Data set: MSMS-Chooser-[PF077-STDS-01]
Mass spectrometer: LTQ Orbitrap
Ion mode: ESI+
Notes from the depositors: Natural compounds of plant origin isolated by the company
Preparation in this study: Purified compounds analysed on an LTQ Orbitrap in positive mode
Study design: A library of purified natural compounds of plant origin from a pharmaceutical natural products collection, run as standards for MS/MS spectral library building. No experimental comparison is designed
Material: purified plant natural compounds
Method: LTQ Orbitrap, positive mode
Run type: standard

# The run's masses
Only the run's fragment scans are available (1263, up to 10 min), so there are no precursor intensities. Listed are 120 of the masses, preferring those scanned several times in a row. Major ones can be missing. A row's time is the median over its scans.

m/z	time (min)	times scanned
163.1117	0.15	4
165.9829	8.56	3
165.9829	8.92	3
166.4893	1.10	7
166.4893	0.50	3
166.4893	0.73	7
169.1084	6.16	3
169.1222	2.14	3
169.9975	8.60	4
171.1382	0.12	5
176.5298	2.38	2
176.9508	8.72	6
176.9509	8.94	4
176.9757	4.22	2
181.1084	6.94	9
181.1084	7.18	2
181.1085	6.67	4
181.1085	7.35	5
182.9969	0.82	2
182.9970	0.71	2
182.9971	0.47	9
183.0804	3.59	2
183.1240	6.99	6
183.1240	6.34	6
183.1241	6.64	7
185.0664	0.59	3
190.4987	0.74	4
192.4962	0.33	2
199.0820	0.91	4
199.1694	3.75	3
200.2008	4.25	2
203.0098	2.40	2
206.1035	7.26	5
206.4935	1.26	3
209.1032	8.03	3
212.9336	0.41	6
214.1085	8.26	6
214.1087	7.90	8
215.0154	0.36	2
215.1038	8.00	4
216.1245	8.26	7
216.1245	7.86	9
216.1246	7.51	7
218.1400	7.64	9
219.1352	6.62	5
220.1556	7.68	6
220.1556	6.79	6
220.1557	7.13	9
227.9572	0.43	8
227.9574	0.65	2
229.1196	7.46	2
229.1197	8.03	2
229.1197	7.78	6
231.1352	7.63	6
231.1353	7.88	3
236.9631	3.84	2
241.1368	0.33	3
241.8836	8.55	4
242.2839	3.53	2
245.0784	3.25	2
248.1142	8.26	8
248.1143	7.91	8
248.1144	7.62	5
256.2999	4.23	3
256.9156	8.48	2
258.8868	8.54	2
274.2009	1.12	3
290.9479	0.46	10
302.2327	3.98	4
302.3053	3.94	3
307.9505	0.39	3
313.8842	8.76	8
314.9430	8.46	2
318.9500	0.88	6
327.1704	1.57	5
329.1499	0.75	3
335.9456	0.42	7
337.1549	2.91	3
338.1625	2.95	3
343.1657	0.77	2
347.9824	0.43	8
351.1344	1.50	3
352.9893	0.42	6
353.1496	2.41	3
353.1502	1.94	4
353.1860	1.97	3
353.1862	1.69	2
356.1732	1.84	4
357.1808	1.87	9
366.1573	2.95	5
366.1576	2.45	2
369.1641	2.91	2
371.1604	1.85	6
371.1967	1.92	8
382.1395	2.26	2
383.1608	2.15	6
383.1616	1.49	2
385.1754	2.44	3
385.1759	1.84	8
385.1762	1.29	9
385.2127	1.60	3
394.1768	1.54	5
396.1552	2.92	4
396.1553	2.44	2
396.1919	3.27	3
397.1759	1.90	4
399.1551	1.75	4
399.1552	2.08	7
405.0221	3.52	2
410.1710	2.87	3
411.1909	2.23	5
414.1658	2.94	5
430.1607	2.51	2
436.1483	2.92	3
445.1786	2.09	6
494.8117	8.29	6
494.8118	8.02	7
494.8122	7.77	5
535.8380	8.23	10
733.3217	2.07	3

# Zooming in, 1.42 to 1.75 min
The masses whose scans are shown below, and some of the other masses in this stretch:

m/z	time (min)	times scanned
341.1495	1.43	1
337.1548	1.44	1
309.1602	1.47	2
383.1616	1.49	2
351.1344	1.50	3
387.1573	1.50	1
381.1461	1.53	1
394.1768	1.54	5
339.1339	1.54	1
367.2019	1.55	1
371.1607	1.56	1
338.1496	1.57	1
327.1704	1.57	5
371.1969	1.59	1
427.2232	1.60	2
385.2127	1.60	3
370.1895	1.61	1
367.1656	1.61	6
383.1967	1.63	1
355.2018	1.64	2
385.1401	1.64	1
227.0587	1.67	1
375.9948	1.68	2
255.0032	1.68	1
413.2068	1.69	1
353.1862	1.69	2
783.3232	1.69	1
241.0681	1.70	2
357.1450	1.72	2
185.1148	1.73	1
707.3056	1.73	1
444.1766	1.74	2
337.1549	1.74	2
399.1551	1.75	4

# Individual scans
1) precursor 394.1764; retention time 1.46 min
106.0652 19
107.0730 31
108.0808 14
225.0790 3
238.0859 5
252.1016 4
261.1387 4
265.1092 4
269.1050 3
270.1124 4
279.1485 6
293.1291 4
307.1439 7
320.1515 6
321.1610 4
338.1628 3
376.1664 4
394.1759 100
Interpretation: C22H24N3O4+; most likely C22H23N3O4 as [M+H]+. No structure assigned.
Peak formulas, by exact mass: 106.0652 = C7H8N+; 108.0808 = C7H10N+; 238.0859 = C15H12NO2+; 252.1016 = C16H14NO2+; 261.1387 = C18H17N2+; 270.1124 = C16H16NO3+; 279.1485 = C18H19N2O+; 293.1291 = C18H17N2O2+; 307.1439 = C19H19N2O2+ loss of C3H5NO2; 321.1610 = C20H21N2O2+ loss of C2H3NO2; 376.1664 = C22H22N3O3+ loss of H2O; 394.1759 = C22H24N3O4+ (precursor)

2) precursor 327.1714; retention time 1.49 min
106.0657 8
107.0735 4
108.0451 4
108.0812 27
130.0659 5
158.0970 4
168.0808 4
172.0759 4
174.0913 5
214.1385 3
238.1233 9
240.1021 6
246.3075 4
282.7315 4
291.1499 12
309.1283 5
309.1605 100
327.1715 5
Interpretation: C19H23N2O3+; most likely C19H22N2O3 as [M+H]+. No structure assigned.
Peak formulas, by exact mass: 106.0657 = C7H8N+; 108.0812 = C7H10N+; 130.0659 = C9H8N+; 168.0808 = C12H10N+; 172.0759 = C11H10NO+; 174.0913 = C11H12NO+; 238.1233 = C16H16NO+ loss of C3H7NO2; 240.1021 = C15H14NO2+ loss of C4H9NO; 291.1499 = C19H19N2O+ loss of 2 H2O; 309.1605 = C19H21N2O2+ loss of H2O; 327.1715 = C19H23N2O3+ (precursor)

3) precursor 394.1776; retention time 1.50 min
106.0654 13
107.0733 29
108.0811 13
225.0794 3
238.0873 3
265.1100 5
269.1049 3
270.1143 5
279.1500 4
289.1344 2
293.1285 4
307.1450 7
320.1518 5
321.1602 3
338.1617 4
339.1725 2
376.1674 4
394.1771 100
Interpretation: C22H24N3O4+; most likely C22H23N3O4 as [M+H]+. No structure assigned.
Peak formulas, by exact mass: 106.0654 = C7H8N+; 108.0811 = C7H10N+; 238.0873 = C15H12NO2+; 270.1143 = C16H16NO3+; 279.1500 = C18H19N2O+; 289.1344 = C19H17N2O+; 293.1285 = C18H17N2O2+; 307.1450 = C19H19N2O2+ loss of C3H5NO2; 321.1602 = C20H21N2O2+ loss of C2H3NO2; 339.1725 = C20H23N2O3+ loss of C2HNO; 376.1674 = C22H22N3O3+ loss of H2O; 394.1771 = C22H24N3O4+ (precursor)

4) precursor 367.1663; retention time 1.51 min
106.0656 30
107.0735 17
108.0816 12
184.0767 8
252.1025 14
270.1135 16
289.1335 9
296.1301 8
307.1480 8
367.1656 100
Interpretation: Likely picralinal, CC=C1CN2C3CC45c6ccccc6NC4(O3)C2CC1C5(C=O)C(=O)OC or a close isomer (C21H22N2O4, [M+H]+). Class: Corynanthean-type alkaloids.
Peak formulas, by exact mass: 106.0656 = C7H8N+; 108.0816 = C7H10N+; 184.0767 = C12H10NO+; 252.1025 = C16H14NO2+; 270.1135 = C16H16NO3+ loss of C5H7NO; 289.1335 = C19H17N2O+ loss of C2H6O3; 367.1656 = C21H23N2O4+ (precursor)
Ranked candidates for C21H22N2O4 [M+H]+: picralinal, CC=C1CN2C3CC45c6ccccc6NC4(O3)C2CC1C5(C=O)C(=O)OC 31%; none of these 69%

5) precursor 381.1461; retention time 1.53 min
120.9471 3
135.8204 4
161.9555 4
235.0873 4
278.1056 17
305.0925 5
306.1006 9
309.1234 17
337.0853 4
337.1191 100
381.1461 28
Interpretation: Ranked ion formulas (unconfirmed): C19H26O6P+ 0.44. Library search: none.

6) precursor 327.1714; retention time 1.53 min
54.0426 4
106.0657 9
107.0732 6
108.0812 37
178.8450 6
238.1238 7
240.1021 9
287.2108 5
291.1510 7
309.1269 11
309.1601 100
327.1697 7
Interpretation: C19H23N2O3+; most likely C19H22N2O3 as [M+H]+. No structure assigned.
Peak formulas, by exact mass: 106.0657 = C7H8N+; 108.0812 = C7H10N+; 238.1238 = C16H16NO+ loss of C3H7NO2; 240.1021 = C15H14NO2+ loss of C4H9NO; 291.1510 = C19H19N2O+ loss of 2 H2O; 309.1601 = C19H21N2O2+ loss of H2O; 327.1697 = C19H23N2O3+ (precursor)

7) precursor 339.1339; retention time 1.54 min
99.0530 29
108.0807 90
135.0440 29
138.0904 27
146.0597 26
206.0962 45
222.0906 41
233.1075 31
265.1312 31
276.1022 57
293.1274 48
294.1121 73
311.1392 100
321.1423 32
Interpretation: Composition C19H19N2O4+; not identified further.
Peak formulas, by exact mass: 108.0807 = C7H10N+; 135.0440 = C8H7O2+; 138.0904 = C8H12NO+; 146.0597 = C9H8NO+; 206.0962 = C15H12N+; 222.0906 = C15H12NO+; 233.1075 = C16H13N2+; 276.1022 = C18H14NO2+ loss of CH5NO2; 293.1274 = C18H17N2O2+ loss of CH2O2; 294.1121 = C18H16NO3+ loss of CH3NO; 311.1392 = C18H19N2O3+ loss of CO

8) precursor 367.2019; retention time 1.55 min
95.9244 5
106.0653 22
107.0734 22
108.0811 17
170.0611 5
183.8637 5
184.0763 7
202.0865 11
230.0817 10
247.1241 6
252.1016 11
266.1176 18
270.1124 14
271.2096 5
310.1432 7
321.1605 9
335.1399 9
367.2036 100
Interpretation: Losses from the precursor: C2H6O to 321.1605. Ranked ion formulas (unconfirmed): C22H27N2O3+ 0.72. Top candidate: [M+H]+ of C22H26N2O3. Assuming C22H27N2O3+: assigned ions: 321.1605 C20H21N2O2+, 310.1432 C19H20NO3+, 270.1124 C16H16NO3+, 266.1176 C17H16NO2+, 252.1016 C16H14NO2+, 247.1241 C17H15N2+, 230.0817 C13H12NO3+, 202.0865 C12H12NO2+, 184.0763 C12H10NO+, 170.0611 C11H8NO+, 108.0811 C7H10N+, 106.0653 C7H8N+. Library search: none.

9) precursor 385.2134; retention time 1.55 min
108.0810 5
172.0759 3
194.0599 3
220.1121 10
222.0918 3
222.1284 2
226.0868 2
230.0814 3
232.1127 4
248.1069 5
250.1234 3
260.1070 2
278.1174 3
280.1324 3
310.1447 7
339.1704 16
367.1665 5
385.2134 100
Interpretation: Best ion formula, uncertain: C22H29N2O4+.
Peak formulas, by exact mass: 108.0810 = C7H10N+; 172.0759 = C11H10NO+; 194.0599 = C13H8NO+; 220.1121 = C16H14N+; 222.0918 = C15H12NO+; 222.1284 = C16H16N+; 226.0868 = C14H12NO2+; 230.0814 = C13H12NO3+; 250.1234 = C17H16NO+; 280.1324 = C18H18NO2+; 310.1447 = C19H20NO3+ loss of C3H9NO; 339.1704 = C20H23N2O3+ loss of C2H6O; 385.2134 = C22H29N2O4+ (precursor)

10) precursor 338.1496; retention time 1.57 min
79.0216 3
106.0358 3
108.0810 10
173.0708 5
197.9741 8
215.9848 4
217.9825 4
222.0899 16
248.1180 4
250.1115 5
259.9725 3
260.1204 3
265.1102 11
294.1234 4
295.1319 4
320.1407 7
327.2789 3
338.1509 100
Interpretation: Losses from the precursor: H2O to 320.1407. Ranked ion formulas (unconfirmed): C19H20N3O3+ 0.74. Top candidate: [M+H]+ of C19H19N3O3. Assuming C19H20N3O3+: assigned ions: 320.1407 C19H18N3O2+, 294.1234 C17H16N3O2+, 248.1180 C16H14N3+, 222.0899 C15H12NO+, 173.0708 C10H9N2O+, 108.0810 C7H10N+. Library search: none.

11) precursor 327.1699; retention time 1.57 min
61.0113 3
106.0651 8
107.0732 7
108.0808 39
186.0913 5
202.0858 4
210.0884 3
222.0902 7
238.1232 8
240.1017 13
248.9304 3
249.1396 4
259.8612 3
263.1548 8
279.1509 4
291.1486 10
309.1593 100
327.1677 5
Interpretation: C19H23N2O3+; most likely C19H22N2O3 as [M+H]+. No structure assigned.
Peak formulas, by exact mass: 106.0651 = C7H8N+; 108.0808 = C7H10N+; 186.0913 = C12H12NO+; 222.0902 = C15H12NO+; 238.1232 = C16H16NO+ loss of C3H7NO2; 240.1017 = C15H14NO2+ loss of C4H9NO; 249.1396 = C17H17N2+ loss of C2H6O3; 263.1548 = C18H19N2+ loss of CH2O2 + H2O; 279.1509 = C18H19N2O+ loss of CH4O2; 291.1486 = C19H19N2O+ loss of 2 H2O; 309.1593 = C19H21N2O2+ loss of H2O; 327.1677 = C19H23N2O3+ (precursor)

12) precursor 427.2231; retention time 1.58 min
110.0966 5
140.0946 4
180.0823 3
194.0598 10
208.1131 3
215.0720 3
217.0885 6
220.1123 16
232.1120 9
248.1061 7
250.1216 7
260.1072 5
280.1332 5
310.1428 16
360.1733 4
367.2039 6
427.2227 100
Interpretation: C24H31N2O5+; most likely C24H30N2O5 as [M+H]+. No structure assigned.
Peak formulas, by exact mass: 110.0966 = C7H12N+; 180.0823 = C13H10N+; 194.0598 = C13H8NO+; 208.1131 = C15H14N+; 220.1123 = C16H14N+; 232.1120 = C17H14N+; 248.1061 = C17H14NO+; 250.1216 = C17H16NO+; 280.1332 = C18H18NO2+; 310.1428 = C19H20NO3+; 367.2039 = C22H27N2O3+ loss of C2H4O2; 427.2227 = C24H31N2O5+ (precursor)

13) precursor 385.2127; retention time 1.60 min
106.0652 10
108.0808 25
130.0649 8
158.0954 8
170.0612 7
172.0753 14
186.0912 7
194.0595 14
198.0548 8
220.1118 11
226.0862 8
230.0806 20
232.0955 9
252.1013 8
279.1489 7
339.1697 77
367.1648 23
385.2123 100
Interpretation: Best ion formula, uncertain: C22H29N2O4+. A better scan would help confirm this.
Peak formulas, by exact mass: 106.0652 = C7H8N+; 108.0808 = C7H10N+; 130.0649 = C9H8N+; 158.0954 = C11H12N+; 170.0612 = C11H8NO+; 172.0753 = C11H10NO+; 186.0912 = C12H12NO+; 194.0595 = C13H8NO+; 198.0548 = C12H8NO2+; 220.1118 = C16H14N+; 226.0862 = C14H12NO2+; 230.0806 = C13H12NO3+; 232.0955 = C13H14NO3+; 252.1013 = C16H14NO2+; 279.1489 = C18H19N2O+; 339.1697 = C20H23N2O3+ loss of C2H6O; 385.2123 = C22H29N2O4+ (precursor)

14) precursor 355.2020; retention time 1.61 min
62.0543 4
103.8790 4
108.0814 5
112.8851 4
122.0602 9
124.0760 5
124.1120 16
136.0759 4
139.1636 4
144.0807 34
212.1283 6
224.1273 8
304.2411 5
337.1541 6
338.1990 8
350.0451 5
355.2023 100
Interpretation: Composition C21H27N2O3+; not identified further.
Peak formulas, by exact mass: 108.0814 = C7H10N+; 122.0602 = C7H8NO+; 124.0760 = C7H10NO+; 124.1120 = C8H14N+; 136.0759 = C8H10NO+; 144.0807 = C10H10N+; 212.1283 = C11H18NO3+; 224.1273 = C12H18NO3+; 355.2023 = C21H27N2O3+ (precursor)

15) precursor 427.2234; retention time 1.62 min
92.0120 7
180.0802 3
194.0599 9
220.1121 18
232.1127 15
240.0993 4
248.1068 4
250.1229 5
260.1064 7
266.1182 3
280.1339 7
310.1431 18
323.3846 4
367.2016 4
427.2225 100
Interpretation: C24H31N2O5+; most likely C24H30N2O5 as [M+H]+. No structure assigned.
Peak formulas, by exact mass: 180.0802 = C13H10N+; 194.0599 = C13H8NO+; 220.1121 = C16H14N+; 232.1127 = C17H14N+; 248.1068 = C17H14NO+; 250.1229 = C17H16NO+; 266.1182 = C17H16NO2+; 280.1339 = C18H18NO2+; 310.1431 = C19H20NO3+; 367.2016 = C22H27N2O3+ loss of C2H4O2; 427.2225 = C24H31N2O5+ (precursor)

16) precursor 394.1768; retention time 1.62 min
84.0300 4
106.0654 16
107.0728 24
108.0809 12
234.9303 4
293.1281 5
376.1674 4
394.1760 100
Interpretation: C22H24N3O4+; most likely C22H23N3O4 as [M+H]+. No structure assigned. A better scan would help confirm this.
Peak formulas, by exact mass: 106.0654 = C7H8N+; 108.0809 = C7H10N+; 293.1281 = C18H17N2O2+; 376.1674 = C22H22N3O3+ loss of H2O; 394.1760 = C22H24N3O4+ (precursor)

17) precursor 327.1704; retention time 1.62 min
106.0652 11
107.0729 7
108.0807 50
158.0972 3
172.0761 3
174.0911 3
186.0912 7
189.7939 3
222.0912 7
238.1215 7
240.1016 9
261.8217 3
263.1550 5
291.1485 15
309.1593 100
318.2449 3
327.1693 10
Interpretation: C19H23N2O3+; most likely C19H22N2O3 as [M+H]+. No structure assigned.
Peak formulas, by exact mass: 106.0652 = C7H8N+; 108.0807 = C7H10N+; 186.0912 = C12H12NO+; 222.0912 = C15H12NO+; 238.1215 = C16H16NO+ loss of C3H7NO2; 240.1016 = C15H14NO2+ loss of C4H9NO; 263.1550 = C18H19N2+ loss of CH2O2 + H2O; 291.1485 = C19H19N2O+ loss of 2 H2O; 309.1593 = C19H21N2O2+ loss of H2O; 327.1693 = C19H23N2O3+ (precursor)

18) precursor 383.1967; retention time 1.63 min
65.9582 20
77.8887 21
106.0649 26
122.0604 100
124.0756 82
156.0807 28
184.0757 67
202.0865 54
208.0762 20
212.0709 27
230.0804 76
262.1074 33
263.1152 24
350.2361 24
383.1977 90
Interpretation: Ranked ion formulas (unconfirmed): C22H27N2O4+ 0.61. Top candidate: [M+H]+ of C22H26N2O4. Assuming C22H27N2O4+: peaks explained: 262.1074 C14H16NO4+, 230.0804 C13H12NO3+, 212.0709 C13H10NO2+, 208.0762 C14H10NO+, 202.0865 C12H12NO2+, 184.0757 C12H10NO+, 156.0807 C11H10N+, 124.0756 C7H10NO+, 122.0604 C7H8NO+, 106.0649 C7H8N+. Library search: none.

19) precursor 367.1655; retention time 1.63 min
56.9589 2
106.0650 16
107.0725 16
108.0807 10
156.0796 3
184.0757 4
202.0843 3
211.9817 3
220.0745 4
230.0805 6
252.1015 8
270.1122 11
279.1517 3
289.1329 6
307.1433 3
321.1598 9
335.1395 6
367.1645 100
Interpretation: Composition C21H23N2O4+; not identified further. Class: Corynanthean-type alkaloids.
Peak formulas, by exact mass: 106.0650 = C7H8N+; 108.0807 = C7H10N+; 156.0796 = C11H10N+; 184.0757 = C12H10NO+; 220.0745 = C15H10NO+; 230.0805 = C13H12NO3+; 252.1015 = C16H14NO2+; 270.1122 = C16H16NO3+ loss of C5H7NO; 289.1329 = C19H17N2O+ loss of C2H6O3; 307.1433 = C19H19N2O2+ loss of C2H4O2; 321.1598 = C20H21N2O2+ loss of CH2O2; 335.1395 = C20H19N2O3+ loss of CH4O; 367.1645 = C21H23N2O4+ (precursor)

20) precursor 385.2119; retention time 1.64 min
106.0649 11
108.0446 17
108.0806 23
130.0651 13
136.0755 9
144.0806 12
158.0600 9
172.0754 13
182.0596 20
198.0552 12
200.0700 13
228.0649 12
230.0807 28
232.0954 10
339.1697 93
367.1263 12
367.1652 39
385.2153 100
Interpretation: Best ion formula, uncertain: C22H29N2O4+.
Peak formulas, by exact mass: 106.0649 = C7H8N+; 108.0446 = C6H6NO+; 108.0806 = C7H10N+; 130.0651 = C9H8N+; 136.0755 = C8H10NO+; 144.0806 = C10H10N+; 158.0600 = C10H8NO+; 172.0754 = C11H10NO+; 182.0596 = C12H8NO+; 198.0552 = C12H8NO2+; 200.0700 = C12H10NO2+; 228.0649 = C13H10NO3+; 230.0807 = C13H12NO3+; 232.0954 = C13H14NO3+; 339.1697 = C20H23N2O3+ loss of C2H6O; 385.2153 = C22H29N2O4+ (precursor)

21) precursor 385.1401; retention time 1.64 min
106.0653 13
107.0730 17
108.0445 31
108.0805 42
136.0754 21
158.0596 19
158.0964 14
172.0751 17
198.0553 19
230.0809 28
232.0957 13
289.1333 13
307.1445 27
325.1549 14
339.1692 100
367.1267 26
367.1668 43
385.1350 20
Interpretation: Fragments with one fitting formula: 158.0964 C11H12N+, 108.0805 C7H10N+, 106.0653 C7H8N+. Formula: undetermined. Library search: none.

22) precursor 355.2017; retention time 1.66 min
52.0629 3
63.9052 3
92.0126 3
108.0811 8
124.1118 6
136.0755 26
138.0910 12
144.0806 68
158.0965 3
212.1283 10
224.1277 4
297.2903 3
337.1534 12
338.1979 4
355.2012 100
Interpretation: Composition C21H27N2O3+; not identified further.
Peak formulas, by exact mass: 108.0811 = C7H10N+; 124.1118 = C8H14N+; 136.0755 = C8H10NO+; 138.0910 = C8H12NO+; 144.0806 = C10H10N+; 158.0965 = C11H12N+; 212.1283 = C11H18NO3+; 224.1277 = C12H18NO3+; 355.2012 = C21H27N2O3+ (precursor)

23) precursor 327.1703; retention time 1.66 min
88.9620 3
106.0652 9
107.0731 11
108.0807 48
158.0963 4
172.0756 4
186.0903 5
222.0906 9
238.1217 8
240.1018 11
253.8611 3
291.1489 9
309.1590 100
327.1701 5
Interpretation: C19H23N2O3+; most likely C19H22N2O3 as [M+H]+. No structure assigned.
Peak formulas, by exact mass: 106.0652 = C7H8N+; 108.0807 = C7H10N+; 158.0963 = C11H12N+; 186.0903 = C12H12NO+; 222.0906 = C15H12NO+; 238.1217 = C16H16NO+ loss of C3H7NO2; 240.1018 = C15H14NO2+ loss of C4H9NO; 291.1489 = C19H19N2O+ loss of 2 H2O; 309.1590 = C19H21N2O2+ loss of H2O; 327.1701 = C19H23N2O3+ (precursor)

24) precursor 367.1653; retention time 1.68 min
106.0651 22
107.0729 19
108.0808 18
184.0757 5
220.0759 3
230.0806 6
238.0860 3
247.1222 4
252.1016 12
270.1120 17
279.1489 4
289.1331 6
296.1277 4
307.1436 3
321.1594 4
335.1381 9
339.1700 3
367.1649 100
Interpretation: Composition C21H23N2O4+; not identified further. Class: Corynanthean-type alkaloids.
Peak formulas, by exact mass: 106.0651 = C7H8N+; 108.0808 = C7H10N+; 184.0757 = C12H10NO+; 220.0759 = C15H10NO+; 230.0806 = C13H12NO3+; 238.0860 = C15H12NO2+; 247.1222 = C17H15N2+; 252.1016 = C16H14NO2+; 270.1120 = C16H16NO3+ loss of C5H7NO; 279.1489 = C18H19N2O+ loss of C3H4O3; 289.1331 = C19H17N2O+ loss of C2H6O3; 296.1277 = C18H18NO3+ loss of C3H5NO; 307.1436 = C19H19N2O2+ loss of C2H4O2; 321.1594 = C20H21N2O2+ loss of CH2O2; 335.1381 = C20H19N2O3+ loss of CH4O; 339.1700 = C20H23N2O3+ loss of CO; 367.1649 = C21H23N2O4+ (precursor)

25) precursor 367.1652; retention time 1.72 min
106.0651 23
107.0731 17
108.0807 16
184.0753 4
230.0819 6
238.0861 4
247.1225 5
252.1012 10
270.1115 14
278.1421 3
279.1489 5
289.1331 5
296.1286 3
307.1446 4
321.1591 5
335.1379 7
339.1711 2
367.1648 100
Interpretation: Composition C21H23N2O4+; not identified further. Class: Corynanthean-type alkaloids.
Peak formulas, by exact mass: 106.0651 = C7H8N+; 108.0807 = C7H10N+; 184.0753 = C12H10NO+; 230.0819 = C13H12NO3+; 238.0861 = C15H12NO2+; 247.1225 = C17H15N2+; 252.1012 = C16H14NO2+; 270.1115 = C16H16NO3+ loss of C5H7NO; 279.1489 = C18H19N2O+ loss of C3H4O3; 289.1331 = C19H17N2O+ loss of C2H6O3; 296.1286 = C18H18NO3+ loss of C3H5NO; 307.1446 = C19H19N2O2+ loss of C2H4O2; 321.1591 = C20H21N2O2+ loss of CH2O2; 335.1379 = C20H19N2O3+ loss of CH4O; 339.1711 = C20H23N2O3+ loss of CO; 367.1648 = C21H23N2O4+ (precursor)

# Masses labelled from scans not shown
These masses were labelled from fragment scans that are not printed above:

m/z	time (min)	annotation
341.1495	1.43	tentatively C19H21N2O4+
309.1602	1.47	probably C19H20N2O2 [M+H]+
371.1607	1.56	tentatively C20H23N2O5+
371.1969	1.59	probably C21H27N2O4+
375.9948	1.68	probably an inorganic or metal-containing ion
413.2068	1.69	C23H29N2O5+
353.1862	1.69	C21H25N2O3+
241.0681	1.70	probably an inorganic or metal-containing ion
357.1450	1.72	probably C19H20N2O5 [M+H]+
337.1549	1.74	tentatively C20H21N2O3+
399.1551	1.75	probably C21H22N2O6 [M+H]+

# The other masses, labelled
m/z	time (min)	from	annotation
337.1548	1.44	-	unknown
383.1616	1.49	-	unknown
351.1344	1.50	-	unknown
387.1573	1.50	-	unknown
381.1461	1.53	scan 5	unknown
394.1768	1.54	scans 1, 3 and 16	probably C22H23N3O4 [M+H]+
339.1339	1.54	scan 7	C19H19N2O4+
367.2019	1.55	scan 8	unknown
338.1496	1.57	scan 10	unknown
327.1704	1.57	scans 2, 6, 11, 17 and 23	probably C19H22N2O3 [M+H]+
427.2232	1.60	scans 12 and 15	probably C24H30N2O5 [M+H]+
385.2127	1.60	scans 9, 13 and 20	tentatively C22H29N2O4+
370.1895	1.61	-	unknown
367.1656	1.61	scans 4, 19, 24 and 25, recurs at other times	likely picralinal or an isomer, C21H22N2O4 [M+H]+ (perhaps background, or a peak's tail)
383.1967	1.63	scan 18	unknown
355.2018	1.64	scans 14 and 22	C21H27N2O3+
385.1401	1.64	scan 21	unknown
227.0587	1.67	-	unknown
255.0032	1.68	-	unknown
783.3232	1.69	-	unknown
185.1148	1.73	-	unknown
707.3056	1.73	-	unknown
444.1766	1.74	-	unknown